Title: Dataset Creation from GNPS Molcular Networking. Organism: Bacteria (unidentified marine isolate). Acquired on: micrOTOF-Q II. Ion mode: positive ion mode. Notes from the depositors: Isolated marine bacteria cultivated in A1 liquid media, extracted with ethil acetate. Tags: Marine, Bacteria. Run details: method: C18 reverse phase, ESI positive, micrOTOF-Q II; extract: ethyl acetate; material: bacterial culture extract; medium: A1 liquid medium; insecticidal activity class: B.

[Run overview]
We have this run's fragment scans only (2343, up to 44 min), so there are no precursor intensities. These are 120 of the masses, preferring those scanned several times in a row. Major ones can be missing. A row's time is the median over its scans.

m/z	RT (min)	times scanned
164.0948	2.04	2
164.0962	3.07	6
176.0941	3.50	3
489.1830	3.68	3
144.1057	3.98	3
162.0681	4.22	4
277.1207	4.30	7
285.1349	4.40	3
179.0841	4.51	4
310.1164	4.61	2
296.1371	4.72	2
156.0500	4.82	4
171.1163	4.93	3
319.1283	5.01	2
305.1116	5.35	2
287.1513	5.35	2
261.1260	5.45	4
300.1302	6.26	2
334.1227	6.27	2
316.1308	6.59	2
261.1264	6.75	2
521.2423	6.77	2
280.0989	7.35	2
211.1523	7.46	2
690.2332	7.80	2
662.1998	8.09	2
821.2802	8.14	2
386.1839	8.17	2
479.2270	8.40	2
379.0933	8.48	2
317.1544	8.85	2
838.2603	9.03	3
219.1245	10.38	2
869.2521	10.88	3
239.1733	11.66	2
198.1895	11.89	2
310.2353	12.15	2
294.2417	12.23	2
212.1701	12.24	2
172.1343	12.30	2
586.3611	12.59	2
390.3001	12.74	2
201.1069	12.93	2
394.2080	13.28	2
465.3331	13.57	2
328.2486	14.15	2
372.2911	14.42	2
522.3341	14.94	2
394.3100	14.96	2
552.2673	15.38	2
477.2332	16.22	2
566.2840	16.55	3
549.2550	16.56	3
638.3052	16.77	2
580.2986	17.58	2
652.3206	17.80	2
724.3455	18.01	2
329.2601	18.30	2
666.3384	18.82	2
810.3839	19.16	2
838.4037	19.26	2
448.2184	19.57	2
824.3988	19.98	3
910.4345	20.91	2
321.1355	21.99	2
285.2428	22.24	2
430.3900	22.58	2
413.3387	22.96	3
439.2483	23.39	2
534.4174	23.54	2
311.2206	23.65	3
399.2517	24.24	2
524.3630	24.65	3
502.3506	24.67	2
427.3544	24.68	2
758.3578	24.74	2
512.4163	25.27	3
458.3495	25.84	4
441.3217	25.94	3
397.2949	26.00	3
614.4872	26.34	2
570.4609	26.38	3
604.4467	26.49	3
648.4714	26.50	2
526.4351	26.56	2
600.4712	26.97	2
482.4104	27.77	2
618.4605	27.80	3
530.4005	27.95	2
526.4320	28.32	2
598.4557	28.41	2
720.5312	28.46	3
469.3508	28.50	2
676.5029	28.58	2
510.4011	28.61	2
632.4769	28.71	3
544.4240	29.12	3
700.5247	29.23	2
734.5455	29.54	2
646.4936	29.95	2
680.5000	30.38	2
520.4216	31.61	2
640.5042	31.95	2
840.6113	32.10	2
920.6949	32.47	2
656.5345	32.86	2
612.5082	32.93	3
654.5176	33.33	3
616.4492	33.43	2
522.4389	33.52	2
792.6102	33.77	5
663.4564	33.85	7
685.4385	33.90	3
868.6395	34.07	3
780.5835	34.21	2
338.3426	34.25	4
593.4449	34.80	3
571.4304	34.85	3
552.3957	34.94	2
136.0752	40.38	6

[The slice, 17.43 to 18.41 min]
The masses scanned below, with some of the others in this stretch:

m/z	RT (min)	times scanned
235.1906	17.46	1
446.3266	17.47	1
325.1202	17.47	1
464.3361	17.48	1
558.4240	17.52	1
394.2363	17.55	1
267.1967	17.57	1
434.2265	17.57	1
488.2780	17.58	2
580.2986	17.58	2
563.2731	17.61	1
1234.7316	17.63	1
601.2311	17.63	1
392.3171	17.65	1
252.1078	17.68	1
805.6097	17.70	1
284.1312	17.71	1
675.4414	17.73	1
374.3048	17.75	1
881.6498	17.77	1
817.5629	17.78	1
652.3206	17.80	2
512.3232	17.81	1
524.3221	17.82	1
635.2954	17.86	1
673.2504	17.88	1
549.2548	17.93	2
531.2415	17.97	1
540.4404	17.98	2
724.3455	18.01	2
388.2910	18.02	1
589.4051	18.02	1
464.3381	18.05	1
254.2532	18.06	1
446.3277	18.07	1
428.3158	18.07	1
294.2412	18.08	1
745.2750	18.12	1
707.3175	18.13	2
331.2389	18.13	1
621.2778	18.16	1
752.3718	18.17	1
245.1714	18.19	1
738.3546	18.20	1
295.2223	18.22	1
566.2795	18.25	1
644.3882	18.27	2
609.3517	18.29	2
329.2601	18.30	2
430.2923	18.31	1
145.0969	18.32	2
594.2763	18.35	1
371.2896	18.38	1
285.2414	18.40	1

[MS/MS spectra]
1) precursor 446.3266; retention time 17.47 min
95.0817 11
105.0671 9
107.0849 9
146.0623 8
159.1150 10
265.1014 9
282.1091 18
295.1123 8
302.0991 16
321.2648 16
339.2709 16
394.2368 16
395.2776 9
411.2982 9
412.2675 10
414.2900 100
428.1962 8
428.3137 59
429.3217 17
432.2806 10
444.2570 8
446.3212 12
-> Best ion formula, uncertain: C27H44NO4+. Much of the strong signal is not assigned to this ion.

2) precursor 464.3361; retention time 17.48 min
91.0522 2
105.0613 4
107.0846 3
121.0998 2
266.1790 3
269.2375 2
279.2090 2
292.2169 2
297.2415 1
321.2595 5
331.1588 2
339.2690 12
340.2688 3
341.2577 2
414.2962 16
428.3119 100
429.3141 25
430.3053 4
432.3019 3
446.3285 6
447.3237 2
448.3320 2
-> [M+H]+ of C27H45NO5; probably CC(CCC(=O)NCCC(=O)O)C1CCC2C3CCC4CC(O)CCC4(C)C3CC(O)C12C or a near isomer. Class: Steroids and steroid derivatives.
Fragment ions: 446.3285 = C27H44NO4+ (H2O lost); 428.3119 = C27H42NO3+ (2 H2O lost); 414.2962 = C26H40NO3+; 339.2690 = C24H35O+

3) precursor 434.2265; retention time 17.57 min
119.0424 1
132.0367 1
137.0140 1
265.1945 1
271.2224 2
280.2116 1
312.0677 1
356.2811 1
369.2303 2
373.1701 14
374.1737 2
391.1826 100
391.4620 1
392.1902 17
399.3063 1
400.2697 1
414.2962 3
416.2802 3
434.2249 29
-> Probably LPE 13:0, C18H38NO7P, as [M+Na]+.
Fragment ions: 434.2249 = precursor; 391.1826 = C16H33NaO7P+ (C2H5N lost); 373.1701 = C16H31NaO6P+ (C2H7NO lost)

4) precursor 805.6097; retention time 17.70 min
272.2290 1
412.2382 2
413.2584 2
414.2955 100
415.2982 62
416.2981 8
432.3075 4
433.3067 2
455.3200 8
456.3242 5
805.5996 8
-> Best ion formula, uncertain: C48H82N2NaO6+.
Structure candidates for C24H41NO3 [2M+Na]+, most likely first: 0.14 CCCCCC1OCC2(COC(=O)NC3CCCCC3)C(C)C=C(C)C1C2C; 0.86 not listed

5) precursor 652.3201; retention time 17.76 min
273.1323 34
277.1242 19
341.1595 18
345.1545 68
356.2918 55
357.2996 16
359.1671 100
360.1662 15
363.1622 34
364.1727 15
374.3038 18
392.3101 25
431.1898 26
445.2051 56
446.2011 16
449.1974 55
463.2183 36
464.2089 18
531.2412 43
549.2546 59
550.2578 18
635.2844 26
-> Candidate ion formulas, none certain: C29H50NO15+, score 0.22. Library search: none.

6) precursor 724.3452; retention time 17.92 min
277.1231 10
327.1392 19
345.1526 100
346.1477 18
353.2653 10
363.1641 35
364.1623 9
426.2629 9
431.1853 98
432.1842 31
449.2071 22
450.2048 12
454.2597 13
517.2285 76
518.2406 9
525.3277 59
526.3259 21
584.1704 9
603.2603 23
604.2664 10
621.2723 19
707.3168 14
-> Precursor loses NH3 to 707.3168. Candidate ion formulas, none certain: C31H54N3O16+, score 0.22; C38H50N3O11+, score 0.12; C32H54NO17+, score 0.11. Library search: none.

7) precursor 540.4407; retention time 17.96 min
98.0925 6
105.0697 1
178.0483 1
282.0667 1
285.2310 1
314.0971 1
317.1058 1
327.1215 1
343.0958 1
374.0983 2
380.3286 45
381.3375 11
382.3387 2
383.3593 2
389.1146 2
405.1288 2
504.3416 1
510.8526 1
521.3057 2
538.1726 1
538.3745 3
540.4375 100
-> Candidate ion formulas, none certain: C35H58NO3+, score 0.19. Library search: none.

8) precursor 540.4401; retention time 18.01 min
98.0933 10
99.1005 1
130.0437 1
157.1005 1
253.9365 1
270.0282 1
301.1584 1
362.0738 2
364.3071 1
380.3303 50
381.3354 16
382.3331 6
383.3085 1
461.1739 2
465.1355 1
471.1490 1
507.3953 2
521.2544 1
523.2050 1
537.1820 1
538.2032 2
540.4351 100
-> Candidate ion formulas, none certain: C35H58NO3+, score 0.29. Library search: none.

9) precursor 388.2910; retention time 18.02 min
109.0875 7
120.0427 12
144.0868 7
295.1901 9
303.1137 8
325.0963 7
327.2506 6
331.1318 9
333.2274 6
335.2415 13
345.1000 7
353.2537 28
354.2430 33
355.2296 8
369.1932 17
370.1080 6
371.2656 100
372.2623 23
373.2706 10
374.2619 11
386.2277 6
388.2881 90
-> Precursor loses NH3 to 371.2656, H2O + NH3 to 353.2537. No formula scored well. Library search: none.

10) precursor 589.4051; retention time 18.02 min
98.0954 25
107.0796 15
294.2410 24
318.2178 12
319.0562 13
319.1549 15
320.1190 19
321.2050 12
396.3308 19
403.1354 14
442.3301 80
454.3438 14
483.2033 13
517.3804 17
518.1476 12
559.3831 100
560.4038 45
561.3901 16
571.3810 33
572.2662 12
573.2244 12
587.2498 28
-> By mass alone: 107.0796 C3H11N2O2+, 98.0954 C6H12N+. No formula scored well. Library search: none.

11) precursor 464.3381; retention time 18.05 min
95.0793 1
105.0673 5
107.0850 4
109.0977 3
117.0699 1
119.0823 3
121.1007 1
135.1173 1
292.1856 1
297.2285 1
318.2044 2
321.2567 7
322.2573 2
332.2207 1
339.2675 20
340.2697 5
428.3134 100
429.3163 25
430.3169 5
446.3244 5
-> [M+H]+ of C27H45NO5; probably CC(CCC(=O)NCCC(=O)O)C1CCC2C3CCC4CC(O)CCC4(C)C3CC(O)C12C or a near isomer. Class: Steroids and steroid derivatives.
Fragment ions: 446.3244 = C27H44NO4+ (H2O lost); 428.3134 = C27H42NO3+ (2 H2O lost); 339.2675 = C24H35O+; 321.2567 = C24H33+

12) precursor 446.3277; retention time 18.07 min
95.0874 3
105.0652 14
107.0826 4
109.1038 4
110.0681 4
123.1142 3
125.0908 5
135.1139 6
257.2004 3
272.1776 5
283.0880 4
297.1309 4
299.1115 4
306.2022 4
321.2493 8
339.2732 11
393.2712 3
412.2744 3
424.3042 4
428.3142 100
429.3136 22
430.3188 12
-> Comes out with scan 11, and the two masses fit one molecule, C27H45NO5, as [M+H]+ there and [M+H-H2O]+ here. That would make the ion C27H44NO4+.
Fragment ions: 428.3142 = C27H42NO3+ (H2O lost)

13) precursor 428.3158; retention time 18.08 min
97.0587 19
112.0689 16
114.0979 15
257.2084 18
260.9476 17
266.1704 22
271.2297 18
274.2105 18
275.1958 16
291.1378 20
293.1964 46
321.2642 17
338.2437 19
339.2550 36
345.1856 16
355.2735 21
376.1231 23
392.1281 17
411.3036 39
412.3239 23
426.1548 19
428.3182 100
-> Best ion formula, uncertain: C27H42NO3+. This scan alone may not settle the call. Much of the strong signal is not assigned to this ion.

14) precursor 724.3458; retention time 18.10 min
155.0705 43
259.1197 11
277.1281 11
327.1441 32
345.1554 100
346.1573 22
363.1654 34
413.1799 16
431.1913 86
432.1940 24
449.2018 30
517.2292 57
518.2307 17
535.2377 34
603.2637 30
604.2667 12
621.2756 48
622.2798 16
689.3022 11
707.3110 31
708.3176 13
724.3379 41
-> Precursor loses NH3 to 707.3110, H2O + NH3 to 689.3022. No formula scored well. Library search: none.

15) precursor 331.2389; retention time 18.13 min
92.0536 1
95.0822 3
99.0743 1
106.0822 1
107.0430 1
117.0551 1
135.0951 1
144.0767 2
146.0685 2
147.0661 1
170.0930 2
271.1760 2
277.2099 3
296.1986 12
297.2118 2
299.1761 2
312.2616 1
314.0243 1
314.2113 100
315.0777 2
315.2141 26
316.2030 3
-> Best ion formula, uncertain: C20H31N2O2+.
Fragment ions: 314.2113 = C20H28NO2+ (NH3 lost); 296.1986 = C20H26NO+ (H2O + NH3 lost)

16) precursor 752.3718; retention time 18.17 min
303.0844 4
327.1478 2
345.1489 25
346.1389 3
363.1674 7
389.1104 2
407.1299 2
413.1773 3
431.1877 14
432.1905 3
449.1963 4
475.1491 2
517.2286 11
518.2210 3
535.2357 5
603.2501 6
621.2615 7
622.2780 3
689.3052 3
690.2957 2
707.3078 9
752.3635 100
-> Precursor loses C2H7N to 707.3078. Candidate ion formulas, none certain: C34H58NO17+, score 0.27. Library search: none.

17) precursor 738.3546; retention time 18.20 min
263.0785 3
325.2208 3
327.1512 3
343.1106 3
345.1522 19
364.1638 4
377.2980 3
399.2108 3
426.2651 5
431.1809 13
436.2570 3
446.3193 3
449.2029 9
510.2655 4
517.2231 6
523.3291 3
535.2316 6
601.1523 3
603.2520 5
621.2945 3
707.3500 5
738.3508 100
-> Candidate ion formulas, none certain: C33H56NO17+, score 0.31. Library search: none.

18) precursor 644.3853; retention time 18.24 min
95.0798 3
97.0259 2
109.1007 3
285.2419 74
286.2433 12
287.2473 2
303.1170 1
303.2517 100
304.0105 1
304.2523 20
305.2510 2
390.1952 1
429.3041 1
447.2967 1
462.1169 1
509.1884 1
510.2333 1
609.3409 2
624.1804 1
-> Best ion formula, uncertain: C29H58NO14+.
Fragment ions: 303.2517 = C17H35O4+; 285.2419 = C17H33O3+

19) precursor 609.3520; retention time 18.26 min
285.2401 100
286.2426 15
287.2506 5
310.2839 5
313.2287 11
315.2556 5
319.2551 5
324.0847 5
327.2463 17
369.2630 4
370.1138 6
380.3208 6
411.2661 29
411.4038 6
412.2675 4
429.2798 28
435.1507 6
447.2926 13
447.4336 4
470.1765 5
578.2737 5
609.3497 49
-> Precursor loses C6H10O5 to 447.2926, C12H20O10 to 285.2401. No formula scored well. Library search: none.

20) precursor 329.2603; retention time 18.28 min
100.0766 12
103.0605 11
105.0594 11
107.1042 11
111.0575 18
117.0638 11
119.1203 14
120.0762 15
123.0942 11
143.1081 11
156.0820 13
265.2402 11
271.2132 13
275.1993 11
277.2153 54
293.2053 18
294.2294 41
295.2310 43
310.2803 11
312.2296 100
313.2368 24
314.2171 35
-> Precursor loses NH3 to 312.2296, CH2O2 + H2O to 265.2402. By mass alone: 117.0638 C4H9N2O2+. No formula scored well. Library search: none.

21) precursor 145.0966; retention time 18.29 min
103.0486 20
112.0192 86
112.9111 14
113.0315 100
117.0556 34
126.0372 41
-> Best ion formula, uncertain: C6H13N2O2+. This scan alone may not settle the call. Much of the strong signal is not assigned to this ion.

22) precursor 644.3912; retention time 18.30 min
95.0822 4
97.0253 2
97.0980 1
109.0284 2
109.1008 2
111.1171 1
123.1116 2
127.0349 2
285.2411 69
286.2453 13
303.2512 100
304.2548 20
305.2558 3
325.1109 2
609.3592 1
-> Best ion formula, uncertain: C29H58NO14+.
Fragment ions: 303.2512 = C17H35O4+; 285.2411 = C17H33O3+

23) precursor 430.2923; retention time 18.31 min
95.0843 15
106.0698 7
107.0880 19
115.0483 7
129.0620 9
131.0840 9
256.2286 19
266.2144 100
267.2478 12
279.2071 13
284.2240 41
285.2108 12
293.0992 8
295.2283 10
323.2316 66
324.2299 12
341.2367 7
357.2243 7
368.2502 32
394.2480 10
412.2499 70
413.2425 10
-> Composition C24H41NNaO4+; not identified further. This ion alone may not settle the call.

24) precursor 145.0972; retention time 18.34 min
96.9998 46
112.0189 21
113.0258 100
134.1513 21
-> Best ion formula, uncertain: C6H13N2O2+. Much of the strong signal is not assigned to this ion.

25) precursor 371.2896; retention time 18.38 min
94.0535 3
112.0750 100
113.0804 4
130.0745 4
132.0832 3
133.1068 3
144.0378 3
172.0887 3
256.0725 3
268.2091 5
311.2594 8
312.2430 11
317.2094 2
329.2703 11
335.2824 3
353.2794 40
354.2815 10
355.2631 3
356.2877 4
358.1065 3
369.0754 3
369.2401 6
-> Best ion formula, uncertain: C20H39N2O4+.
Fragment ions: 353.2794 = C20H37N2O3+ (H2O lost); 329.2703 = C19H37O4+ (CH2N2 lost); 311.2594 = C19H35O3+ (CH4N2O lost); 112.0750 = C6H10NO+

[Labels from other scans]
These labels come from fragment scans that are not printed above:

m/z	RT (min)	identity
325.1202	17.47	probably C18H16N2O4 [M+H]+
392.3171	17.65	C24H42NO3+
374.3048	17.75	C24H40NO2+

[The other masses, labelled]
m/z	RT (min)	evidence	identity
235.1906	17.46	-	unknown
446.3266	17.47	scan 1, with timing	probably [M+H-H2O]+ of the molecule that gives 464.3361 (C27H45NO5)
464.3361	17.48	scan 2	likely CC(CCC(=O)NCCC(=O)O)C1CCC2C3CCC4CC(O)CCC4(C)C3CC(O)C12C or an isomer, C27H45NO5 [M+H]+
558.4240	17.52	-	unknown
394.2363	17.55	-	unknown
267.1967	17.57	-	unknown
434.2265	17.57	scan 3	likely LPE 13:0, C18H38NO7P [M+Na]+
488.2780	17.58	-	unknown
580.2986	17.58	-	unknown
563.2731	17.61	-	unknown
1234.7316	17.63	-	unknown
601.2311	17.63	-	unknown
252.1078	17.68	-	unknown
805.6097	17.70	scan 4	tentatively C48H82N2NaO6+
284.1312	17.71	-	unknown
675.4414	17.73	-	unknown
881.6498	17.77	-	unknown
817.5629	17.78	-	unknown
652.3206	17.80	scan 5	unknown
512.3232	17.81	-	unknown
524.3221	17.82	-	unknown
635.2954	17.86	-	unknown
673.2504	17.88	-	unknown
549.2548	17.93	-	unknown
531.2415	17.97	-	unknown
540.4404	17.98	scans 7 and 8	unknown
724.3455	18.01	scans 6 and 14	unknown
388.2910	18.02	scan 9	unknown
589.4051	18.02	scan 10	unknown
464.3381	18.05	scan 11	likely CC(CCC(=O)NCCC(=O)O)C1CCC2C3CCC4CC(O)CCC4(C)C3CC(O)C12C or an isomer, C27H45NO5 [M+H]+
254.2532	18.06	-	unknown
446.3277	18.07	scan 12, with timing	probably [M+H-H2O]+ of the molecule that gives 464.3381 (C27H45NO5)
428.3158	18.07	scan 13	tentatively C27H42NO3+ (the spectrum may be mixed)
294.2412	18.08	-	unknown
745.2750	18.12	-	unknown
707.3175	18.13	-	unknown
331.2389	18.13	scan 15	tentatively C20H31N2O2+
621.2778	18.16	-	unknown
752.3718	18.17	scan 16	unknown
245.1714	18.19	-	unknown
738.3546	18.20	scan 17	unknown
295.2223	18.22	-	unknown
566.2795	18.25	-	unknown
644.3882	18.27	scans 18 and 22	tentatively C29H58NO14+
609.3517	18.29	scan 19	unknown
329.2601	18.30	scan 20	unknown
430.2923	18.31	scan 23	probably C24H41NNaO4+
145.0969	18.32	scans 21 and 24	tentatively C6H13N2O2+ (the spectrum may be mixed)
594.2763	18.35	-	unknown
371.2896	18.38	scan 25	tentatively C20H39N2O4+
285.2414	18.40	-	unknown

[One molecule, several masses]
- At 17.48 min, 2 masses probably come from one molecule, likely CC(CCC(=O)NCCC(=O)O)C1CCC2C3CCC4CC(O)CCC4(C)C3CC(O)C12C or an isomer (C27H45NO5): 464.3361 [M+H]+ and 446.3266 [M+H-H2O]+.
- At 18.05 min, 2 masses probably come from one molecule, likely CC(CCC(=O)NCCC(=O)O)C1CCC2C3CCC4CC(O)CCC4(C)C3CC(O)C12C or an isomer (C27H45NO5): 464.3381 [M+H]+ and 446.3277 [M+H-H2O]+.